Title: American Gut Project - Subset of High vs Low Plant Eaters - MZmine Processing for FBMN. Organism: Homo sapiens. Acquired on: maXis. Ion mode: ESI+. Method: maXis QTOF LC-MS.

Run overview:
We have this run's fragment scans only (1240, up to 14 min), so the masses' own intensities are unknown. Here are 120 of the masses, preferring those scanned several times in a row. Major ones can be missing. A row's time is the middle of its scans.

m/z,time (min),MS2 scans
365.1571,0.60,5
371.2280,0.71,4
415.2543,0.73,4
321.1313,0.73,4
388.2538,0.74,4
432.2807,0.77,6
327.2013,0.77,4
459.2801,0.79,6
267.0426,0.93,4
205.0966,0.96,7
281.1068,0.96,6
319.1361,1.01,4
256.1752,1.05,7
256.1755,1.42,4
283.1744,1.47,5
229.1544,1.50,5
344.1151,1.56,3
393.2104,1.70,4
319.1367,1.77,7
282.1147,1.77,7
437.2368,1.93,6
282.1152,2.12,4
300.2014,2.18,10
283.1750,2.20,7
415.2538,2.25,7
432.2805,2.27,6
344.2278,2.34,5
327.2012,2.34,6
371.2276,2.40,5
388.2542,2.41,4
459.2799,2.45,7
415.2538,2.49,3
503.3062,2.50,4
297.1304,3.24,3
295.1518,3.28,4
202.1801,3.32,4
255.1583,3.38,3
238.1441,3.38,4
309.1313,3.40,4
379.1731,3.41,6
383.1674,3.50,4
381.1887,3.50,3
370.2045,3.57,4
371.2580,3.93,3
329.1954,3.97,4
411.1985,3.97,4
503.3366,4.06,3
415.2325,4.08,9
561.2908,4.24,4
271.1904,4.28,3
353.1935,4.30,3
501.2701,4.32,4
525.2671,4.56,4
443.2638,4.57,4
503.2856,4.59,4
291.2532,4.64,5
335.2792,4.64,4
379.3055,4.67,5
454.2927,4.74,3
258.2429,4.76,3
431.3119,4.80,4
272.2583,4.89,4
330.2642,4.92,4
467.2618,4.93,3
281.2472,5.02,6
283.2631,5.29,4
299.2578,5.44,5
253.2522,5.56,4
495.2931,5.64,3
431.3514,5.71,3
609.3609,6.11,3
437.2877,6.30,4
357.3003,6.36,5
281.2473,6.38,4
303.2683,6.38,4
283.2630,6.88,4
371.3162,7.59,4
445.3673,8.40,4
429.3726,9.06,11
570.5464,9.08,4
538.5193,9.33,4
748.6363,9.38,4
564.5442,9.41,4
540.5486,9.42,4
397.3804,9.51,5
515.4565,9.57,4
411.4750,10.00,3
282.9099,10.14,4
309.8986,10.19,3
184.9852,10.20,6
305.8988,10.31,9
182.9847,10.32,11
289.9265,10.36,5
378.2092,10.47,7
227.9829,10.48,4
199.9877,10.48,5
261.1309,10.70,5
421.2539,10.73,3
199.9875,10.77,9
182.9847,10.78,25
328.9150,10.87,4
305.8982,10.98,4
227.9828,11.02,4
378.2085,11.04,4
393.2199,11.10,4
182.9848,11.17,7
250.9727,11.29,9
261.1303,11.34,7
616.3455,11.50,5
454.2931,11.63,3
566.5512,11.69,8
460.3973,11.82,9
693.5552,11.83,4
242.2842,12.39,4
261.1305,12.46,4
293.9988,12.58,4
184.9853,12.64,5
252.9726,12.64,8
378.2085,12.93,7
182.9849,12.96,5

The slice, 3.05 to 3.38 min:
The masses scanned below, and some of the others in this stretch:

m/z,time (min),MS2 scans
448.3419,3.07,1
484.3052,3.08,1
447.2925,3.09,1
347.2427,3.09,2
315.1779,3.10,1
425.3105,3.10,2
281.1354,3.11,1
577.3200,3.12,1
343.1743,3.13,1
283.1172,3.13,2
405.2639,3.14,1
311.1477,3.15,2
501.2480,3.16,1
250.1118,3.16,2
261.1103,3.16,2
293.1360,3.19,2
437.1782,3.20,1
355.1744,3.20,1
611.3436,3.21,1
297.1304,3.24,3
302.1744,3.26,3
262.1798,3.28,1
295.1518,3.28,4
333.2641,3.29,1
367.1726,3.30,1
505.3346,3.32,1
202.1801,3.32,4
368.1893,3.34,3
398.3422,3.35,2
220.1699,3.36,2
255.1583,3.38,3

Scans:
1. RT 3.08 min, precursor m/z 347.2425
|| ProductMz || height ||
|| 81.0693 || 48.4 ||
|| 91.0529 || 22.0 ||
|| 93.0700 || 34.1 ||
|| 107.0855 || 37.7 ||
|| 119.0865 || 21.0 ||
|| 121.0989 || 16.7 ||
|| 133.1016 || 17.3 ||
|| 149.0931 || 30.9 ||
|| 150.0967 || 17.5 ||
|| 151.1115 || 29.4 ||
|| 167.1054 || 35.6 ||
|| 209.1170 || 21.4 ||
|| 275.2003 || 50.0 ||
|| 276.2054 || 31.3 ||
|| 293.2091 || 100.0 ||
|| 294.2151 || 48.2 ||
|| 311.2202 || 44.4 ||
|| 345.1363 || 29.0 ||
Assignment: Ion formula C18H35O6+; adduct and structure open.

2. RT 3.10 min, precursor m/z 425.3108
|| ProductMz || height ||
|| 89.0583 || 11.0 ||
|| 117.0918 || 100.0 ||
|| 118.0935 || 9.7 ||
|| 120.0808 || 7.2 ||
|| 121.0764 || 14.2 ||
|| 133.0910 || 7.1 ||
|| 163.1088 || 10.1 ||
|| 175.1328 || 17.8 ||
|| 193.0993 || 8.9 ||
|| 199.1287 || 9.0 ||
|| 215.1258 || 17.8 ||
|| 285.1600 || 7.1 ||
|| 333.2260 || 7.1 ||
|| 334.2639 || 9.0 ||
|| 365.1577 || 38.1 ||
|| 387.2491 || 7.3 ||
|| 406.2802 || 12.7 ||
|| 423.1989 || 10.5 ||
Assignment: Best ion formula, uncertain: C21H45O8+.

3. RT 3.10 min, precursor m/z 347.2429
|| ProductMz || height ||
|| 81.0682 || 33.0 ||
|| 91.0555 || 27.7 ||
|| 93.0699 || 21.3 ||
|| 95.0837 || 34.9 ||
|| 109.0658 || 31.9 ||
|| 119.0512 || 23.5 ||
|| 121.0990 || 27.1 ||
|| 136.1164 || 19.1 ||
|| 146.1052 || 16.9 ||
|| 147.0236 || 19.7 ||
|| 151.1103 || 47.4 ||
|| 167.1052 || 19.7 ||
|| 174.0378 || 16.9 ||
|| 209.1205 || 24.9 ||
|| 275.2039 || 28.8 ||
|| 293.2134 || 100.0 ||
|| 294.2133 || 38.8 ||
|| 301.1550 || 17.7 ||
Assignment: Ion formula C18H35O6+; adduct and structure open. This scan alone may not settle the call. Much of the strong signal is not assigned to this ion.

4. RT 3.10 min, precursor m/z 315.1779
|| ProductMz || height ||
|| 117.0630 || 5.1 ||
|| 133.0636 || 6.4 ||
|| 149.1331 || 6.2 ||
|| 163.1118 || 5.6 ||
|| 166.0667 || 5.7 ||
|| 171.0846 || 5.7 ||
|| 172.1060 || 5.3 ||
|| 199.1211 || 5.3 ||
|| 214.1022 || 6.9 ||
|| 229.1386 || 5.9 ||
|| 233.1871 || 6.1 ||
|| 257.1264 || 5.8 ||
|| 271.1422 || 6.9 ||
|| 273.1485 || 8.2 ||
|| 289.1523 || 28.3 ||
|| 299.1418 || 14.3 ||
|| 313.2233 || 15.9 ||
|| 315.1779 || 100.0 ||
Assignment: Small ions: 133.0636 C9H9O+. No formula scored well. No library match.

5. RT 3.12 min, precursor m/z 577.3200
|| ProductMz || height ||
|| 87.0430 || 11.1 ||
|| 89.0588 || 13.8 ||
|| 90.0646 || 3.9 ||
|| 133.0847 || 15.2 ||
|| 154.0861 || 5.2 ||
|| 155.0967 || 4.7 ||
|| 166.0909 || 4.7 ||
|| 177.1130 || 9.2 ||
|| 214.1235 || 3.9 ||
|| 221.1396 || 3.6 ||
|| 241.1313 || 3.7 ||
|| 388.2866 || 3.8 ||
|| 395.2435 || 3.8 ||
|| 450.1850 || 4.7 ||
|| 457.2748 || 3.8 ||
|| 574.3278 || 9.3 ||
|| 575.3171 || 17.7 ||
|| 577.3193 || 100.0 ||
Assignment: Small ions: 133.0847 C6H13O3+, 89.0588 C4H9O2+. Possible markers: 133.0847 (polyethylene glycol unit), 89.0588 (polyethylene glycol unit). No formula scored well. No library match.

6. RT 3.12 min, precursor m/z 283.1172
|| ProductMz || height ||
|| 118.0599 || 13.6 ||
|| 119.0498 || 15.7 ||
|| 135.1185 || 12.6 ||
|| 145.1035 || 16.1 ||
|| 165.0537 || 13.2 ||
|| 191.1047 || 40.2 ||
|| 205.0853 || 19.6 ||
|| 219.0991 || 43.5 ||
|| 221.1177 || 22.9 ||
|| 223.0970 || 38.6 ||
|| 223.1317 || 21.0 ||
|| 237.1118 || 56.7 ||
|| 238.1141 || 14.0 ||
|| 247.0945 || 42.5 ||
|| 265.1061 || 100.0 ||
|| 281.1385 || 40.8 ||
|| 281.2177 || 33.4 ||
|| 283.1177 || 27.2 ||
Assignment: Ion formula C14H19O6+; adduct and structure open. Confidence 0.97.
Assigned peaks: 165.0537 C9H9O3+ (loss of C5H10O3) | 191.1047 C12H15O2+ (loss of C2H4O4) | 205.0853 C12H13O3+ (loss of C2H6O3) | 237.1118 C13H17O4+ (loss of CH2O2) | 247.0945 C14H15O4+ (loss of 2 H2O) | 265.1061 C14H17O5+ (loss of H2O) | 283.1177 precursor

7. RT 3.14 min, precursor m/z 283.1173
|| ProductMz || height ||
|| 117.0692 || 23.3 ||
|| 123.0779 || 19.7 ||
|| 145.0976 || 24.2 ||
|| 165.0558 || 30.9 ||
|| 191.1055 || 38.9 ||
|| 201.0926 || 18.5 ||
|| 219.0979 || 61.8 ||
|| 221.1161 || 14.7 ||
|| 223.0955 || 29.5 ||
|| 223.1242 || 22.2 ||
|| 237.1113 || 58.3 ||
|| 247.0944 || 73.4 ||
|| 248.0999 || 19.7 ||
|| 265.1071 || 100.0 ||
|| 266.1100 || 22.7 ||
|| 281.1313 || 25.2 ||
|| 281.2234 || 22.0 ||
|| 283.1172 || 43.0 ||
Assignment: Ion formula C14H19O6+; adduct and structure open.

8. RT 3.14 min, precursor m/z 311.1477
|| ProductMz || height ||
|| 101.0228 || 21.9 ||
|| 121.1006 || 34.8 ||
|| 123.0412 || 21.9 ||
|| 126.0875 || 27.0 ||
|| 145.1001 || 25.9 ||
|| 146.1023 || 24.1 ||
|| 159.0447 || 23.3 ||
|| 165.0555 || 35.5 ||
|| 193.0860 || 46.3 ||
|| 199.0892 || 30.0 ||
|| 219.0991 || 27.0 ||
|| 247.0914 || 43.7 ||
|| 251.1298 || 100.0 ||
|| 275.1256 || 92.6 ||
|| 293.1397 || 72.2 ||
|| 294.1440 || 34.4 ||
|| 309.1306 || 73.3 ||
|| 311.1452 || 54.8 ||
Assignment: Neutral losses: 2 H2O to 275.1256. Small ions: 145.1001 C11H13+, 121.1006 C9H13+, 101.0228 C4H5O3+. No formula scored well. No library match.

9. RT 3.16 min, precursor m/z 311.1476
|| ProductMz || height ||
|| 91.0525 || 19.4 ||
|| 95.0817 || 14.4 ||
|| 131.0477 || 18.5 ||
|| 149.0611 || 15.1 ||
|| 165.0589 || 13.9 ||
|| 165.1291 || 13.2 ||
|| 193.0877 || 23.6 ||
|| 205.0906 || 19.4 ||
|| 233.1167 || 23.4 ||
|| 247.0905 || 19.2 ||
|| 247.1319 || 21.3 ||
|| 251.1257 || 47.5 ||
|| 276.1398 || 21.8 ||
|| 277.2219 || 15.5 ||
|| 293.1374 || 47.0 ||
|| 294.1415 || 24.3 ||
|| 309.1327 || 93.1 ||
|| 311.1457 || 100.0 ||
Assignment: Neutral losses: C2H4O2 to 251.1257. No formula scored well. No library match.

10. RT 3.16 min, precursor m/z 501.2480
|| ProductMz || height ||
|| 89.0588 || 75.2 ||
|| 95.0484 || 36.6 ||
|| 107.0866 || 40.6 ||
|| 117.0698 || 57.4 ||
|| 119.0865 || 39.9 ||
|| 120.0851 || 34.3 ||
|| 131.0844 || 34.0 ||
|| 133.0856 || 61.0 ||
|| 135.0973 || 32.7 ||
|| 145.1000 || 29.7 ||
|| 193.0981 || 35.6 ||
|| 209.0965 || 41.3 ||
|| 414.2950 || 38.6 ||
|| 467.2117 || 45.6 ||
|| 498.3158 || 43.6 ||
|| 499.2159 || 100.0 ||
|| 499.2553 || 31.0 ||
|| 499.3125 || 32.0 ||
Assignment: Best ion formula, uncertain: C28H37O8+.

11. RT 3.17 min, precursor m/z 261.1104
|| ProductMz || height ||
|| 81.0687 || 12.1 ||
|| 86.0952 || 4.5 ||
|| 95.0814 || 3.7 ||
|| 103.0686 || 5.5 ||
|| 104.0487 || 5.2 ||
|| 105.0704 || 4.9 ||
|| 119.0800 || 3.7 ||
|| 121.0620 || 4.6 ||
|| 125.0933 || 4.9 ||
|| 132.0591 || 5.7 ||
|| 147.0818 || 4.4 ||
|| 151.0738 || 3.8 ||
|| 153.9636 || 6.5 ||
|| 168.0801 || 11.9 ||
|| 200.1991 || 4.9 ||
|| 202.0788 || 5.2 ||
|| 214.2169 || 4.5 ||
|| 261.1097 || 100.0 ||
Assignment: Small ions: 168.0801 C12H10N+, 104.0487 C7H6N+. No formula scored well. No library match.

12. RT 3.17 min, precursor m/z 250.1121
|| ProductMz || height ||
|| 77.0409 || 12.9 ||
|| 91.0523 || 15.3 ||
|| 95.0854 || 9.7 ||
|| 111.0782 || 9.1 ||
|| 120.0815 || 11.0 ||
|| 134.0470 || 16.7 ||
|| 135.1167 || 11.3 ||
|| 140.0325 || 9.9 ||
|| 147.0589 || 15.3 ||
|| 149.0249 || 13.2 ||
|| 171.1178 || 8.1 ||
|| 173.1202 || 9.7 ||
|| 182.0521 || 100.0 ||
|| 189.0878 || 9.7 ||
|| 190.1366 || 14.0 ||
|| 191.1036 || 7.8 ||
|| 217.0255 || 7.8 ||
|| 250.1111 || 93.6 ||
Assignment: Ion formula C11H16N5S+; adduct and structure open. This scan alone may not settle the call.

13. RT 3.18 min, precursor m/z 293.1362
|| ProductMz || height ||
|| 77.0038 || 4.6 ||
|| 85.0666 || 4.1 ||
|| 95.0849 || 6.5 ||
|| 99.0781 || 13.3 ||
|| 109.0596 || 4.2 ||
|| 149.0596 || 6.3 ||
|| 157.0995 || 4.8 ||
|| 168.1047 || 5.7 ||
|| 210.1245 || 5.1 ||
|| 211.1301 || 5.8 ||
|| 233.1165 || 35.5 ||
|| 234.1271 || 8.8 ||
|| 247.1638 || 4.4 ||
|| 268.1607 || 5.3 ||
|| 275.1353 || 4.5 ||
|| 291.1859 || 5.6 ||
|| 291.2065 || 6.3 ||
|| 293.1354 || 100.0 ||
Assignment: Best ion formula, uncertain: C14H22NaO5+. This scan alone may not settle the call.

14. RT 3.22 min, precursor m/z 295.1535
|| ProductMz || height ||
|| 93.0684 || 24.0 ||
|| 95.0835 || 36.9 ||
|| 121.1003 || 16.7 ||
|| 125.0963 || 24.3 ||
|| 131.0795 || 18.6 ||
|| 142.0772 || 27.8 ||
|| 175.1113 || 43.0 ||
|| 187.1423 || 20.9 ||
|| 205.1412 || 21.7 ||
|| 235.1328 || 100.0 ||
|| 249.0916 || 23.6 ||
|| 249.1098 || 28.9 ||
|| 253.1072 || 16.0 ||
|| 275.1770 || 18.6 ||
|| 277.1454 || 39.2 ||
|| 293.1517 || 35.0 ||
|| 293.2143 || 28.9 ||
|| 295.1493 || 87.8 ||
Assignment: Neutral losses: C2H6O to 249.1098. Small ions: 121.1003 C9H13+. No formula scored well. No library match.

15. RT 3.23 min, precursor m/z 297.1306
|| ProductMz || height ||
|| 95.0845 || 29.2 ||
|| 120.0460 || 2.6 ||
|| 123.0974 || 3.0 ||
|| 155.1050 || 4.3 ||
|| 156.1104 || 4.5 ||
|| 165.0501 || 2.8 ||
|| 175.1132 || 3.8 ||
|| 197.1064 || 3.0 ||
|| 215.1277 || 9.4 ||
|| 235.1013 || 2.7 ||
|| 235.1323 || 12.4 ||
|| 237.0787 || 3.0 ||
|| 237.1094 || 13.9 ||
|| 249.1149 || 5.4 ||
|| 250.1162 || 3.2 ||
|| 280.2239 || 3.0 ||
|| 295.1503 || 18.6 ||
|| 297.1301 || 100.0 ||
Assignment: Best ion formula, uncertain: C13H22NaO6+.

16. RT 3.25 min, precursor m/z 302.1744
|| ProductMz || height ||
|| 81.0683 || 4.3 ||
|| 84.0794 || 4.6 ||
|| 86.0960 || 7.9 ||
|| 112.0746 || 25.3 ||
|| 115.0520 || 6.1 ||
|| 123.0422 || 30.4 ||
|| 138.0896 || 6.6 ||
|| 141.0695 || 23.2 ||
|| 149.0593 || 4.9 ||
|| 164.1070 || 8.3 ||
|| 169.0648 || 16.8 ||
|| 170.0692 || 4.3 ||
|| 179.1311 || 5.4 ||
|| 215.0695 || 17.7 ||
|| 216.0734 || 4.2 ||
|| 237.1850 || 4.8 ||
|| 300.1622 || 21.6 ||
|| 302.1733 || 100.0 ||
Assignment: Small ions: 141.0695 C11H9+, 112.0746 C6H10NO+, 86.0960 C5H12N+. Possible markers: 86.0960 (leucine or isoleucine immonium). No formula scored well. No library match.

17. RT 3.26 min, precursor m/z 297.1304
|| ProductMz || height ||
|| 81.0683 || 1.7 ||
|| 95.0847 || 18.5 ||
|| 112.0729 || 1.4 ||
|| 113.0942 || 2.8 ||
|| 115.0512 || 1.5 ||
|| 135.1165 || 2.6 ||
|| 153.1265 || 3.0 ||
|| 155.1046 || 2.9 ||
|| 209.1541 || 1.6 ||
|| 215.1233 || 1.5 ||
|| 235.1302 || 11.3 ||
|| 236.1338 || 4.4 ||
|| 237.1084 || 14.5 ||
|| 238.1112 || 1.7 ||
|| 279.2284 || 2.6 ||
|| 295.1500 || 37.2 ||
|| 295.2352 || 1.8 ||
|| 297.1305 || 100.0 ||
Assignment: Ion C13H22NaO6+, likely [M+Na]+ of C13H22O6; structure open.

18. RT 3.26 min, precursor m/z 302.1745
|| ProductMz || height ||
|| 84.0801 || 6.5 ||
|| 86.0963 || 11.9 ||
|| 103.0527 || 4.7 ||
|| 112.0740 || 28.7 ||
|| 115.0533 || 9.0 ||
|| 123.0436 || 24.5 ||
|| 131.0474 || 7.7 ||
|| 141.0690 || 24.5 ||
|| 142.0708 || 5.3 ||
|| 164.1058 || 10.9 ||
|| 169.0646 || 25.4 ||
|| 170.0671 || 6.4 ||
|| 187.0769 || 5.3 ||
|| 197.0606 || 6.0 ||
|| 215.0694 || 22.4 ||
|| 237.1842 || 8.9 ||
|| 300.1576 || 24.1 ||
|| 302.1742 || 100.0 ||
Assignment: Ion C18H24NO3+, likely [M+H]+ of C18H23NO3; structure open. Confidence 0.96.
Possible structures for C18H23NO3 [M+H]+ (probability): O=C(C=CC=CCCc1ccc(O)c(O)c1)N1CCCCC1 (in silico): 13% | not listed: 87%
Assigned peaks: 84.0801 C5H10N+ | 86.0963 C5H12N+ | 103.0527 C8H7+ (loss of C10H17NO3) | 115.0533 C9H7+ (loss of C9H17NO3) | 123.0436 C7H7O2+ (loss of C11H17NO) | 131.0474 C9H7O+ (loss of C9H17NO2) | 141.0690 C11H9+ (loss of C7H15NO3) | 164.1058 C10H14NO+ (loss of C8H10O2) | 169.0646 C12H9O+ (loss of C6H15NO2) | 215.0694 C13H11O3+ (loss of C5H13N) | 302.1742 precursor

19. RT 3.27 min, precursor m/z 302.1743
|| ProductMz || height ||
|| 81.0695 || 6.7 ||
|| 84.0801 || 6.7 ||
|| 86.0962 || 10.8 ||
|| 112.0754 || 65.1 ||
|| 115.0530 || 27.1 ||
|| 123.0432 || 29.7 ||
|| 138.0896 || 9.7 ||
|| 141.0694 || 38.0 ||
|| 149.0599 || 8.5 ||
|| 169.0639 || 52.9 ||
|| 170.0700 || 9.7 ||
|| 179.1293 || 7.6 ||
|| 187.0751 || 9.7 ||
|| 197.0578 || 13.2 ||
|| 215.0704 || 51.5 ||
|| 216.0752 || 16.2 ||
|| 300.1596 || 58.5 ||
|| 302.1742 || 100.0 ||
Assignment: Ion C18H24NO3+, likely [M+H]+ of C18H23NO3; structure open. Confidence 0.96.
Possible structures for C18H23NO3 [M+H]+ (probability): O=C(C=CC=CCCc1ccc(O)c(O)c1)N1CCCCC1 (in silico): 13% | not listed: 87%
Assigned peaks: 81.0695 C6H9+ | 84.0801 C5H10N+ | 86.0962 C5H12N+ | 112.0754 C6H10NO+ (loss of C12H14O2) | 115.0530 C9H7+ (loss of C9H17NO3) | 123.0432 C7H7O2+ (loss of C11H17NO) | 138.0896 C8H12NO+ (loss of C10H12O2) | 141.0694 C11H9+ (loss of C7H15NO3) | 169.0639 C12H9O+ (loss of C6H15NO2) | 179.1293 C11H17NO+• | 187.0751 C12H11O2+ (loss of C6H13NO) | 302.1742 precursor

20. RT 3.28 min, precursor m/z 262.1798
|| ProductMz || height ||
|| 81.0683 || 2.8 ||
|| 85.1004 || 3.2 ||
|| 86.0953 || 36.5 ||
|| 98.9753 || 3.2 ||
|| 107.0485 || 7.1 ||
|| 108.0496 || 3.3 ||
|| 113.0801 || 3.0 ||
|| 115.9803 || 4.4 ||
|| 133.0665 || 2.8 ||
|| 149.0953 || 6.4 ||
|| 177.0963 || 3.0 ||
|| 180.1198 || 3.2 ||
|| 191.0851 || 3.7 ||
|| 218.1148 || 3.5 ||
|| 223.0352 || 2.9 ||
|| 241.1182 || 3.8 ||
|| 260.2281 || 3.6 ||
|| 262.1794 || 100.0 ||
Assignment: Ion C16H24NO2+, likely [M+H]+ of C16H23NO2; structure open. Confidence 0.93.
Assigned peaks: 85.1004 C6H13+ (loss of C10H11NO2) | 86.0953 C5H12N+ (loss of C11H12O2) | 107.0485 C7H7O+ (loss of C9H17NO) | 149.0953 C10H13O+ (loss of C6H11NO) | 262.1794 precursor

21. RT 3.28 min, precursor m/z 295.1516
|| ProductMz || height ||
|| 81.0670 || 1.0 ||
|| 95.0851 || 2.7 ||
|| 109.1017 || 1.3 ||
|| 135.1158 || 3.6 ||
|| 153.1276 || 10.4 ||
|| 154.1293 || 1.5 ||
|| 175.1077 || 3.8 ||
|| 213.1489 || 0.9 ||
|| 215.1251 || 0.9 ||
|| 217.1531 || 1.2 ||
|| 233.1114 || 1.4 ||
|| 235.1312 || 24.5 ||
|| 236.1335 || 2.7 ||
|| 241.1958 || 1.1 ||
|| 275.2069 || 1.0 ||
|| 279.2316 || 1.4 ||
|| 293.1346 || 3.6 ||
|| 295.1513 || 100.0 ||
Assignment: Ion formula C14H24NaO5+; adduct and structure open. This scan alone may not settle the call. Confidence 0.94.
Possible structures for C14H24O5 [M+Na]+ (probability): CC(=O)OC1CC(C(C)(C)O)C(OC(C)=O)CC1C: 15% | not listed: 85%
Assigned peaks: 95.0851 C7H11+ | 135.1158 C10H15+ (loss of C4H9NaO5) | 175.1077 C10H16NaO+ (loss of C4H8O4) | 235.1312 C14H19O3+ | 295.1513 precursor

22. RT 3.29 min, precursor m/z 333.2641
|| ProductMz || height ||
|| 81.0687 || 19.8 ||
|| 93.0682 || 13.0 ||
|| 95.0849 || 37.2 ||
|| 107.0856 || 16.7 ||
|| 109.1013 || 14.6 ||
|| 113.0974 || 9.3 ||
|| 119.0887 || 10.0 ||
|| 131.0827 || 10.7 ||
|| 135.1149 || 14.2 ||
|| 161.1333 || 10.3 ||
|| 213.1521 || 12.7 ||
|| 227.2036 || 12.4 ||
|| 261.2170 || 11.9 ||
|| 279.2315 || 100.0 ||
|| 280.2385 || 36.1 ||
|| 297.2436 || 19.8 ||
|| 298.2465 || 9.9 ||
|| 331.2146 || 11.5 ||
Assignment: Best ion formula, uncertain: C18H37O5+.

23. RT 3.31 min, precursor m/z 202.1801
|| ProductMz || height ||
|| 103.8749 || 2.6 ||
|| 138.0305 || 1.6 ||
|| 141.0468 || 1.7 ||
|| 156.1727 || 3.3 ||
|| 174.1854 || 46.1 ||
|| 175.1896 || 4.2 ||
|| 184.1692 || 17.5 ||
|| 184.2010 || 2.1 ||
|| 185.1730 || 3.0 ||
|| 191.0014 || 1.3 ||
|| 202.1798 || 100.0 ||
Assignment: Ion formula C11H24NO2+; adduct and structure open. This scan alone may not settle the call.

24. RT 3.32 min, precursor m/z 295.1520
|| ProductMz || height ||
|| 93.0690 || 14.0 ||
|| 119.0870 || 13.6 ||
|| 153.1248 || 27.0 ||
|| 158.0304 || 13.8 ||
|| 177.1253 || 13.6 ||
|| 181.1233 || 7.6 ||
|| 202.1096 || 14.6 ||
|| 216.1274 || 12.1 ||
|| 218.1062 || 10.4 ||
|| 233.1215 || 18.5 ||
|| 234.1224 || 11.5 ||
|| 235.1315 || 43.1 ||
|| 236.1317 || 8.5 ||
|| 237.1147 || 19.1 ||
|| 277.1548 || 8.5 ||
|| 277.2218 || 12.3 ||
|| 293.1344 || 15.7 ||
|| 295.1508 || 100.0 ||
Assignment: Ion formula C14H24NaO5+; adduct and structure open. This scan alone may not settle the call.

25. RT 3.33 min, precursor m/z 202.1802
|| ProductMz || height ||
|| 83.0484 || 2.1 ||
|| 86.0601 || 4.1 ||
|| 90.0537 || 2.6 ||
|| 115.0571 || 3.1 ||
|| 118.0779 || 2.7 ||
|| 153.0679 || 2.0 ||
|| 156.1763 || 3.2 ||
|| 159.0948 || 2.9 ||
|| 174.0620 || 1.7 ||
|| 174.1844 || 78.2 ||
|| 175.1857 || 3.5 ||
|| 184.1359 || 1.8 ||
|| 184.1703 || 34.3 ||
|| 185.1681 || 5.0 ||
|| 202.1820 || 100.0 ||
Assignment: Neutral losses: CO to 174.1844. Small ions: 174.1844 C10H24NO+. No formula scored well. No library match.

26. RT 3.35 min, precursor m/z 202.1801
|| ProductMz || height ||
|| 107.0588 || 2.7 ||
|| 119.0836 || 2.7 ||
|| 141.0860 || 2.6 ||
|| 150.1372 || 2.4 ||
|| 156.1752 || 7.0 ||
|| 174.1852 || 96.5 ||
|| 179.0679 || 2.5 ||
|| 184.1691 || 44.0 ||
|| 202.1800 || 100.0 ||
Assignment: Ion C11H24NO2+, likely [M+H]+ of C11H23NO2; structure open. This scan alone may not settle the call. Confidence 0.88.
Assigned peaks: 174.1852 C10H24NO+ (loss of CO) | 184.1691 C11H22NO+ (loss of H2O) | 202.1800 precursor

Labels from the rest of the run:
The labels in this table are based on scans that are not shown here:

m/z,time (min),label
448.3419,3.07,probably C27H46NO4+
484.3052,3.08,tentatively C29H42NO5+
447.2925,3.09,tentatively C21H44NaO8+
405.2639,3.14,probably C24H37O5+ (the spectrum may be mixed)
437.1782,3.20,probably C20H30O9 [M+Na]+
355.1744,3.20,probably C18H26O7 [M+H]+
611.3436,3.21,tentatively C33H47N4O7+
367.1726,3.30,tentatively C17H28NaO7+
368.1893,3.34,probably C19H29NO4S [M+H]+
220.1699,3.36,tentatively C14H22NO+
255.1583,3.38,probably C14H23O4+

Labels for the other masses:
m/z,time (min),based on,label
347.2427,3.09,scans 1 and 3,probably C18H35O6+
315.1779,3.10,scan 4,not assigned
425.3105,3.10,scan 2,tentatively C21H45O8+
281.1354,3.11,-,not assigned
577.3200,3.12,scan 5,not assigned
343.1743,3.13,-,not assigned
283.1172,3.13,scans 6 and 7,C14H19O6+
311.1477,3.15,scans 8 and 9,not assigned
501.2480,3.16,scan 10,tentatively C28H37O8+
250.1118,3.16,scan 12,probably C11H16N5S+
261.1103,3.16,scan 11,not assigned
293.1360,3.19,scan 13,tentatively C14H22NaO5+
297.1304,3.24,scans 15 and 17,probably C13H22O6 [M+Na]+
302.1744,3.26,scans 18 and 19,probably C18H23NO3 [M+H]+
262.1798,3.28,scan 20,probably C16H23NO2 [M+H]+
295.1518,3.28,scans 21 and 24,probably C14H24NaO5+
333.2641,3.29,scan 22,tentatively C18H37O5+
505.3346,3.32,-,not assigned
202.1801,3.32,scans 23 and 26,probably C11H23NO2 [M+H]+
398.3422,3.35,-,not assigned